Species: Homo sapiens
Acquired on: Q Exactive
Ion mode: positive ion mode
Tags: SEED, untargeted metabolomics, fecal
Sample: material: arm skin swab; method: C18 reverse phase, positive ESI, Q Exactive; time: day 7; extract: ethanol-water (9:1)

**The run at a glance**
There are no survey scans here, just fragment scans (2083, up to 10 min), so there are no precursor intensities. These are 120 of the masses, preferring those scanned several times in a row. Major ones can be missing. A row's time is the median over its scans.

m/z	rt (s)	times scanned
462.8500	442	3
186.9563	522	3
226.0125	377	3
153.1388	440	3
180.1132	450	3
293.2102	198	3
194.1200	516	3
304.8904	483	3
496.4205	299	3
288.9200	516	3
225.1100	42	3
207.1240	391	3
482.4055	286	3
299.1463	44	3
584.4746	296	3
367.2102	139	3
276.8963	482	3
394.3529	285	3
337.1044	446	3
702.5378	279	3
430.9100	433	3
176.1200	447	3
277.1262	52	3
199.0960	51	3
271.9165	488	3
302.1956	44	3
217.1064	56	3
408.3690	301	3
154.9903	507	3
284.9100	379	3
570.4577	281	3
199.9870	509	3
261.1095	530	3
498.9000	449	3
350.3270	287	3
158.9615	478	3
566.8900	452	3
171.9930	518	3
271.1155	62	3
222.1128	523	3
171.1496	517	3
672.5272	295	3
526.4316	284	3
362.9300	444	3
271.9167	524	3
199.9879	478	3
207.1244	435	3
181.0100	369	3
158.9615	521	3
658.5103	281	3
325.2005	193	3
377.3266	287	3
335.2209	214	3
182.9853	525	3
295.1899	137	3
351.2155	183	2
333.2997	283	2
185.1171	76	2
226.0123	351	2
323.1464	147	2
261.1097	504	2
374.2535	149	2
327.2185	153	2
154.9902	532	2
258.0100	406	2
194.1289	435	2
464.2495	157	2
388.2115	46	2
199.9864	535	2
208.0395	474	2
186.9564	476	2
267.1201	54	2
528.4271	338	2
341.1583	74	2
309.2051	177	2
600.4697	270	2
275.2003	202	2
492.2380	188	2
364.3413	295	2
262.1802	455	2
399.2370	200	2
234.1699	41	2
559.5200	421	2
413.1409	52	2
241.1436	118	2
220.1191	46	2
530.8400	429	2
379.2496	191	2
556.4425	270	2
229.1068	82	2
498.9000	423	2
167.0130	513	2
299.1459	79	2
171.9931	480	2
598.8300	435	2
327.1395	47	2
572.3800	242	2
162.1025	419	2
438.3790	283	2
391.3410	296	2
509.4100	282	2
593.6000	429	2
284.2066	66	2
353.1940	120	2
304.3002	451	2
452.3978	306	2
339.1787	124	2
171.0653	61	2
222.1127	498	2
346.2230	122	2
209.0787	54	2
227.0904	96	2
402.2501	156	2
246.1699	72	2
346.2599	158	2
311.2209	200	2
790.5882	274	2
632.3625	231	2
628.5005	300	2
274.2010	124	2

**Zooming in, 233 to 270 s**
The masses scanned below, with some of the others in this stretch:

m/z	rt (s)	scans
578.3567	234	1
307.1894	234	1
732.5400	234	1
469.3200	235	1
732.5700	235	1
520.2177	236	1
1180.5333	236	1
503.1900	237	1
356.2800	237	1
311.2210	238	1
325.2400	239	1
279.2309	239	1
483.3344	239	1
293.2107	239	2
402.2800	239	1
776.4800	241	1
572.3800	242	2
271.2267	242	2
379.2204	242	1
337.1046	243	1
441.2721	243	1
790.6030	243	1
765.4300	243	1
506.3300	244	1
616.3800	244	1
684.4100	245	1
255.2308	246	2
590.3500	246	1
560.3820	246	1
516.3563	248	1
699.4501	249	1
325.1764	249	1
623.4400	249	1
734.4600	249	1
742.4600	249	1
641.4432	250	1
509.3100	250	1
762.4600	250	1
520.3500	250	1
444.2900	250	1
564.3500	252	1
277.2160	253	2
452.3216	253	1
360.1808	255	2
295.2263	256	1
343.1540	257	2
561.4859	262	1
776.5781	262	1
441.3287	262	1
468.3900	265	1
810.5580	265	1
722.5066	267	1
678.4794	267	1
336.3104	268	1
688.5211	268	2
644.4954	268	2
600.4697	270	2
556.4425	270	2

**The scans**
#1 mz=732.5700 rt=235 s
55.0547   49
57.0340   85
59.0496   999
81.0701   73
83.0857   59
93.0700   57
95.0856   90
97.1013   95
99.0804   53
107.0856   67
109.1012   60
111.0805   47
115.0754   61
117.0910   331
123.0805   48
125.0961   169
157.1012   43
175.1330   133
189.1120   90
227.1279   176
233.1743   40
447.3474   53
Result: Small ions: 97.1013 C7H13+, 95.0856 C7H11+, 81.0701 C6H9+, 59.0496 C3H7O+, 57.0340 C3H5O+. Candidate ion formulas, none certain: C44H79NO5P+, score 0.11. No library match.

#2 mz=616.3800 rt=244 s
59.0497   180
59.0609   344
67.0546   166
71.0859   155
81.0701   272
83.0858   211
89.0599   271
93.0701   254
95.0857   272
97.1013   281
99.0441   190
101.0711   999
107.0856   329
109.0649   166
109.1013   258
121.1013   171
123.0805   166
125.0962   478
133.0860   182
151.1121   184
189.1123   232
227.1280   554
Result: Small ions: 107.0856 C8H11+, 101.0711 C4H9N2O+, 97.1013 C7H13+, 81.0701 C6H9+, 59.0609 C2H7N2+. Formula: undetermined. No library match.

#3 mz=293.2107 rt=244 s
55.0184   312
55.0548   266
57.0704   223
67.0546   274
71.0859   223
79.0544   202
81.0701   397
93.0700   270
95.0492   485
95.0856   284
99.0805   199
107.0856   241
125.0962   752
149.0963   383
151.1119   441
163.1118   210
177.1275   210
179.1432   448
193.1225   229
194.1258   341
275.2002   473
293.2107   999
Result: Neutral losses: H2O to 275.2002. Best ion formula, uncertain: C16H30NaO3+. This ion alone may not settle the call. Confidence 0.76.

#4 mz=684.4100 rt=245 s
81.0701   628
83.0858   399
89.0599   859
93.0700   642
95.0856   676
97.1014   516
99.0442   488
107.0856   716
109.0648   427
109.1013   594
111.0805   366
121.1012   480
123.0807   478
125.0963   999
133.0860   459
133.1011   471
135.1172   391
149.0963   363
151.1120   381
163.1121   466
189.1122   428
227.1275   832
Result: Small ions: 107.0856 C8H11+, 95.0856 C7H11+, 93.0700 C7H9+, 89.0599 C4H9O2+, 81.0701 C6H9+. Candidate ion formulas, none certain: C39H58NO9+, score 0.10. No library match.

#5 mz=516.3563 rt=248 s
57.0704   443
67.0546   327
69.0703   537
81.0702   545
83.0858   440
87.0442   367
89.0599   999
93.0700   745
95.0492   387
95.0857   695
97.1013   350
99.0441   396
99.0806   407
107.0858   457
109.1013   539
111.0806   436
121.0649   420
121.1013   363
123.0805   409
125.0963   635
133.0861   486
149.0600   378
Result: Best ion formula, uncertain: C27H50NO8+. This ion alone may not settle the call. Confidence 0.63.

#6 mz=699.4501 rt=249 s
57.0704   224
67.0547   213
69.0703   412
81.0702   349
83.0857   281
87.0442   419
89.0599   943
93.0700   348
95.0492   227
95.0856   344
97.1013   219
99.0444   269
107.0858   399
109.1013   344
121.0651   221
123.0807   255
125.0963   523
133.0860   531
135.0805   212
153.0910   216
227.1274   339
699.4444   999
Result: Small ions: 107.0858 C8H11+, 89.0599 C4H9O2+, 87.0442 C4H7O2+, 81.0702 C6H9+, 69.0703 C5H9+. Formula: undetermined. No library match.

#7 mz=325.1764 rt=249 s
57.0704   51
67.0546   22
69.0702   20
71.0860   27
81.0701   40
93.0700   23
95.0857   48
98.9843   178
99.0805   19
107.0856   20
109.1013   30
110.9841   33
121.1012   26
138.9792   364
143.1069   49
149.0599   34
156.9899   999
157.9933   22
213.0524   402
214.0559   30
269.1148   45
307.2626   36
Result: Likely formula C14H29O6P ([M+H]+, ion C14H30O6P+). Confidence 0.89. Class: Organic phosphonic acids and derivatives.

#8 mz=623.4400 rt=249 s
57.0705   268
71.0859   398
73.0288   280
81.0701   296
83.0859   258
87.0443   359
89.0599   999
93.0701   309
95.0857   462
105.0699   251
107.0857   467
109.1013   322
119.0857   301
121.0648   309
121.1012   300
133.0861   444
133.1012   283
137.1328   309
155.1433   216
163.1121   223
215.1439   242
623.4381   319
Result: Small ions: 107.0857 C8H11+, 95.0857 C7H11+, 89.0599 C4H9O2+, 87.0443 C4H7O2+, 71.0859 C5H11+. Formula: undetermined. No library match.

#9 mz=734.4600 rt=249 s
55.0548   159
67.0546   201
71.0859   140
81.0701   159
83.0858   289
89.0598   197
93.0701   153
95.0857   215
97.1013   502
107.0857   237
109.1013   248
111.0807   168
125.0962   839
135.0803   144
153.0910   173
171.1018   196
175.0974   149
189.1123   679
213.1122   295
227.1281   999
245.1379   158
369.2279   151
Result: Small ions: 109.1013 C8H13+, 107.0857 C8H11+, 97.1013 C7H13+, 95.0857 C7H11+, 83.0858 C6H11+. Candidate ion formulas, none certain: C37H69NO11P+, score 0.15. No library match.

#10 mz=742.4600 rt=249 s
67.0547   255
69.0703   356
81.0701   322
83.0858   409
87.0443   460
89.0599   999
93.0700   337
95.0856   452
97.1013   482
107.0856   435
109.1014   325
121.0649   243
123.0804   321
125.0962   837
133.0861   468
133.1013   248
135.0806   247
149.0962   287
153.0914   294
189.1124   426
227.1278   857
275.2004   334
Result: Best ion formula, uncertain: C33H69NNaO15+. This ion alone may not settle the call. Confidence 0.50.

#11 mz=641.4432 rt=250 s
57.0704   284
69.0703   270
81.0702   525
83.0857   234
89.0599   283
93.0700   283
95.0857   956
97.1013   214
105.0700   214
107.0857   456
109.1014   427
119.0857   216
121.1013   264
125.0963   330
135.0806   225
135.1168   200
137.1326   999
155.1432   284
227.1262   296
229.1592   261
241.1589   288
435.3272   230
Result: Small ions: 137.1326 C10H17+, 109.1014 C8H13+, 107.0857 C8H11+, 95.0857 C7H11+, 81.0702 C6H9+. Formula: undetermined. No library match. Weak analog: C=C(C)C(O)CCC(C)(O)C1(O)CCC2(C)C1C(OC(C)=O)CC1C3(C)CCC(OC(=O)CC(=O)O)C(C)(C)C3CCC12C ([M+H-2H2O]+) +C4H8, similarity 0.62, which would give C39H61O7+.

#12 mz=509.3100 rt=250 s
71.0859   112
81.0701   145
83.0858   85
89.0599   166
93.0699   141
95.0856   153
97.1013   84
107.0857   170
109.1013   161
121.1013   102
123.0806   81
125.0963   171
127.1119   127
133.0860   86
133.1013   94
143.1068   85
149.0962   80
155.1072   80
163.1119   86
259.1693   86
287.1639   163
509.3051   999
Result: Best ion formula, uncertain: C26H46NaO8+. This ion alone may not settle the call. Confidence 0.72.

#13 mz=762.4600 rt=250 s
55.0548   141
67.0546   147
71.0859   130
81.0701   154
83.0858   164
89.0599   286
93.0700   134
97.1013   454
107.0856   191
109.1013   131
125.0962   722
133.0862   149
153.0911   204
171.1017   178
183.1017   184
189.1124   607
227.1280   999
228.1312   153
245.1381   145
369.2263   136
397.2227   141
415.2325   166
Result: Small ions: 107.0856 C8H11+, 97.1013 C7H13+, 89.0599 C4H9O2+, 83.0858 C6H11+, 81.0701 C6H9+. Formula: undetermined. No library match.

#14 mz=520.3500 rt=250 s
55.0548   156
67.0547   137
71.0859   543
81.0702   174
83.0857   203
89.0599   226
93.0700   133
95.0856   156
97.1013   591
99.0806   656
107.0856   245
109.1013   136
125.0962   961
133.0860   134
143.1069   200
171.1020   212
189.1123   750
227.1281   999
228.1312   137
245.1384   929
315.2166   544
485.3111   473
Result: Neutral losses: H2O + NH3 to 485.3111. Likely formula C26H46O9 ([M+NH4]+, ion C26H50NO9+). Confidence 0.78.

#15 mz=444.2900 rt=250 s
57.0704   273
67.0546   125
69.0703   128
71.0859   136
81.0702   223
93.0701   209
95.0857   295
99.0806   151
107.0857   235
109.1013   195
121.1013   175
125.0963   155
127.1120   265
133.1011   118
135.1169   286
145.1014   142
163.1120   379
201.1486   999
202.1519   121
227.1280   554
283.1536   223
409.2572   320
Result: Small ions: 135.1169 C10H15+, 107.0857 C8H11+, 95.0857 C7H11+, 81.0702 C6H9+, 57.0704 C4H9+. Formula: undetermined. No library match.

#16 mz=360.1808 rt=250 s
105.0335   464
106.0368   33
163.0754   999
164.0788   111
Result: Assigned ions: 163.0754 C10H11O2+, 105.0335 C7H5O+. Tentatively Di(propylene glycol) dibenzoate, CC(COCC(C)OC(=O)c1ccccc1)OC(=O)c1ccccc1 (C20H22O5, [M+NH4]+). Confidence 0.63. Class: Benzene and substituted derivatives.
Chance of each structure for C20H22O5 [M+NH4]+: Di(propylene glycol) dibenzoate, CC(COCC(C)OC(=O)c1ccccc1)OC(=O)c1ccccc1 0.63; 2-(2-benzoyloxypropoxy)propyl benzoate, CC(COC(=O)c1ccccc1)OCC(C)OC(=O)c1ccccc1 0.14; 2-(1-benzoyloxypropan-2-yloxy)propyl benzoate, CC(COC(=O)c1ccccc1)OC(C)COC(=O)c1ccccc1 0.06; 3-(3-benzoyloxypropoxy)propyl benzoate, O=C(OCCCOCCCOC(=O)c1ccccc1)c1ccccc1 0.04; not listed 0.13

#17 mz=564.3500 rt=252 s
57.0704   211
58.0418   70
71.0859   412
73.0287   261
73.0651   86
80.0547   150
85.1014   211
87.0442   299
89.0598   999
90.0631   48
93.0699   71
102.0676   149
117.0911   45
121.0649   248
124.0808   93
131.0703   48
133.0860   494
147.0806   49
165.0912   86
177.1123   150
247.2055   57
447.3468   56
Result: Best ion formula, uncertain: C31H50NO8+. The call may need more than this one scan. Confidence 0.69.

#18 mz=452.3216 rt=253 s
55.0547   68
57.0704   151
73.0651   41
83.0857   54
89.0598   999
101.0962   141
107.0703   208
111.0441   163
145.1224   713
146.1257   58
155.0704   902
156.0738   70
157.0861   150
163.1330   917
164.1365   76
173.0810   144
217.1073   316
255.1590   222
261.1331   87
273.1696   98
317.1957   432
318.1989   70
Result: Likely Bis[2-(2-butoxyethoxy)ethyl] hexandioate, CCCCOCCOCCOC(=O)CCCCC(=O)OCCOCCOCCCC (C22H42O8, [M+NH4]+). Confidence 0.71.
Chance of each structure for C22H42O8 [M+NH4]+: Bis[2-(2-butoxyethoxy)ethyl] hexandioate, CCCCOCCOCCOC(=O)CCCCC(=O)OCCOCCOCCCC 0.71; bis[2-(2-butoxyethoxy)ethyl] 2-propylpropanedioate, CCCCOCCOCCOC(=O)C(CCC)C(=O)OCCOCCOCCCC 0.03; not listed 0.26

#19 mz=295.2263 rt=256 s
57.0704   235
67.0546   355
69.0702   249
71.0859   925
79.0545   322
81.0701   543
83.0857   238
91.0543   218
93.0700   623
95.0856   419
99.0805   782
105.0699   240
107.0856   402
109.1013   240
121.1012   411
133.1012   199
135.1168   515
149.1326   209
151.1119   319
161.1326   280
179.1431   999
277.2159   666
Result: Neutral losses: H2O to 277.2159. A weak lead: FA 18:3;O, C18H30O3, [M+H]+. Confidence 0.54.

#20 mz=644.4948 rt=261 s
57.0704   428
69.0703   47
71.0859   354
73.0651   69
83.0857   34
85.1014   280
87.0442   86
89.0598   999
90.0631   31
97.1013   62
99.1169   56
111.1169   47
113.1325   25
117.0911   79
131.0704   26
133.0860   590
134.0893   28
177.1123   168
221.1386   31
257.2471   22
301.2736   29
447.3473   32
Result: [M+NH4]+ of C32H66O11; a weak lead is CCCCCCCCCCCCOCCOCCOCCOCCOCCOCCOCCOCCOCCOCCO or something close to it. Confidence 0.54. Class: Organooxygen compounds.

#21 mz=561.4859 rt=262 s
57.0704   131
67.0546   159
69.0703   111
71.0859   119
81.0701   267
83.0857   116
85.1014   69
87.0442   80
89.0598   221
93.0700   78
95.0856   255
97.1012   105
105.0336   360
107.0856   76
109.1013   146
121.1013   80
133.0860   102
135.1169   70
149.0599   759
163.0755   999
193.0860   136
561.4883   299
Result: Best ion formula, uncertain: C36H65O4+. Confidence 0.56.

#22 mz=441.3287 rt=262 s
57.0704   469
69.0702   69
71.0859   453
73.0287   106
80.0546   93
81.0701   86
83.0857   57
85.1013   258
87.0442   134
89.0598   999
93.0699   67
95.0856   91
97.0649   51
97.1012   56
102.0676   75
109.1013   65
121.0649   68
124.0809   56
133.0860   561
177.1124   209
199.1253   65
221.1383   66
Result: Small ions: 89.0598 C4H9O2+, 87.0442 C4H7O2+, 85.1013 C6H13+, 71.0859 C5H11+, 57.0704 C4H9+. Formula: undetermined. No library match.

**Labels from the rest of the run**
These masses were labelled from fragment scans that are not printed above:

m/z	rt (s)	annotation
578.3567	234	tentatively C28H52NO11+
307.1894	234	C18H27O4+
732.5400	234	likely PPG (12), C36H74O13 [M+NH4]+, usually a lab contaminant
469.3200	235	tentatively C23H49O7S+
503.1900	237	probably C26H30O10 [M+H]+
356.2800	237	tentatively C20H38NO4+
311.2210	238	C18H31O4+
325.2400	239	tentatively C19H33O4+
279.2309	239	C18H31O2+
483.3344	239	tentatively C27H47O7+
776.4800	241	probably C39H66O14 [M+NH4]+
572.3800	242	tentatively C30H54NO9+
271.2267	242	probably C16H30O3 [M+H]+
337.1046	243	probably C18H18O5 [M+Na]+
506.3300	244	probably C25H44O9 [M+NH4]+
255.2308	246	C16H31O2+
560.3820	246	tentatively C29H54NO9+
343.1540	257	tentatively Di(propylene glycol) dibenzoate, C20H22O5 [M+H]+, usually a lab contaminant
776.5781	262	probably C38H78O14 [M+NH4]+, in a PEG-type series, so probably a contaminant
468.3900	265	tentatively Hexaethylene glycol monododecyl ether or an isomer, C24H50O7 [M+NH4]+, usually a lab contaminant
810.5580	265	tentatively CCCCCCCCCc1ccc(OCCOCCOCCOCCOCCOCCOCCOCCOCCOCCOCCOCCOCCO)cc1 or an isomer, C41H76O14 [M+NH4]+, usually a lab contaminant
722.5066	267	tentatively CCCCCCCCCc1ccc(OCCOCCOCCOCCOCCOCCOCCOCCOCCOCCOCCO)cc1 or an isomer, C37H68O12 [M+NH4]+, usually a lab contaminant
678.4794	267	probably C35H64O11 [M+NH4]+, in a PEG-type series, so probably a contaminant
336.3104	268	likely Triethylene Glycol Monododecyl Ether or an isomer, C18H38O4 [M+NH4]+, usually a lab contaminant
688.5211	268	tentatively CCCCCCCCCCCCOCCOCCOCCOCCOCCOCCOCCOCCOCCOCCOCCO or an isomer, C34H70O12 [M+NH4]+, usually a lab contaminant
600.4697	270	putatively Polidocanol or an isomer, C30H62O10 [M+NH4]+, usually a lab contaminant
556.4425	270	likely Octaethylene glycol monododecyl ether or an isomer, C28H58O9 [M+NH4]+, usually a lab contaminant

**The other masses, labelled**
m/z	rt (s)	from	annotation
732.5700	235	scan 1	unlabelled
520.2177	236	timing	probably [M+NH4]+ of the molecule that gives 503.1900 (C26H30O10)
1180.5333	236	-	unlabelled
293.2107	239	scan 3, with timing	probably [M+Na]+ of the molecule that gives 271.2267 (C16H30O3)
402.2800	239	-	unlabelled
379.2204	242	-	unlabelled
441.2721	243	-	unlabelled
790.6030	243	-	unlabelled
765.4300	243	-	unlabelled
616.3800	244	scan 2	unlabelled
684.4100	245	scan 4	unlabelled
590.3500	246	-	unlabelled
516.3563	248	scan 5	tentatively C27H50NO8+
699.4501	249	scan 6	unlabelled
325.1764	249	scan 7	probably C14H29O6P [M+H]+
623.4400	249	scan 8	unlabelled
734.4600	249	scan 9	unlabelled
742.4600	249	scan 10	tentatively C33H69NNaO15+
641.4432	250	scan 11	unlabelled
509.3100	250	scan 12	tentatively C26H46NaO8+
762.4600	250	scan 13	unlabelled
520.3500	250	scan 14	probably C26H46O9 [M+NH4]+
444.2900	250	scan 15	unlabelled
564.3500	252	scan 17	tentatively C31H50NO8+
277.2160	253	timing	probably [M+H-H2O]+ of the molecule that gives 295.2263 (tentatively FA 18:3;O)
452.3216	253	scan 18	likely Bis[2-(2-butoxyethoxy)ethyl] hexandioate, C22H42O8 [M+NH4]+, usually a lab contaminant
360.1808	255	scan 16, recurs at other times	tentatively Di(propylene glycol) dibenzoate, C20H22O5 [M+NH4]+, usually a lab contaminant (perhaps background, or a peak's tail)
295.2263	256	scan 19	tentatively FA 18:3;O, C18H30O3 [M+H]+
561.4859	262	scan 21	tentatively C36H65O4+
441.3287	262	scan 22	unlabelled
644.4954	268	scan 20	tentatively CCCCCCCCCCCCOCCOCCOCCOCCOCCOCCOCCOCCOCCOCCO or an isomer, C32H66O11 [M+NH4]+, usually a lab contaminant

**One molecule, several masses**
- At 237 s, 2 masses probably come from one molecule, C26H30O10: 503.1900 [M+H]+ and 520.2177 [M+NH4]+.
- At 242 s, 2 masses probably come from one molecule, C16H30O3: 271.2267 [M+H]+ and 293.2107 [M+Na]+.
- At 256 s, 2 masses probably come from one molecule, tentatively FA 18:3;O (C18H30O3): 295.2263 [M+H]+ and 277.2160 [M+H-H2O]+.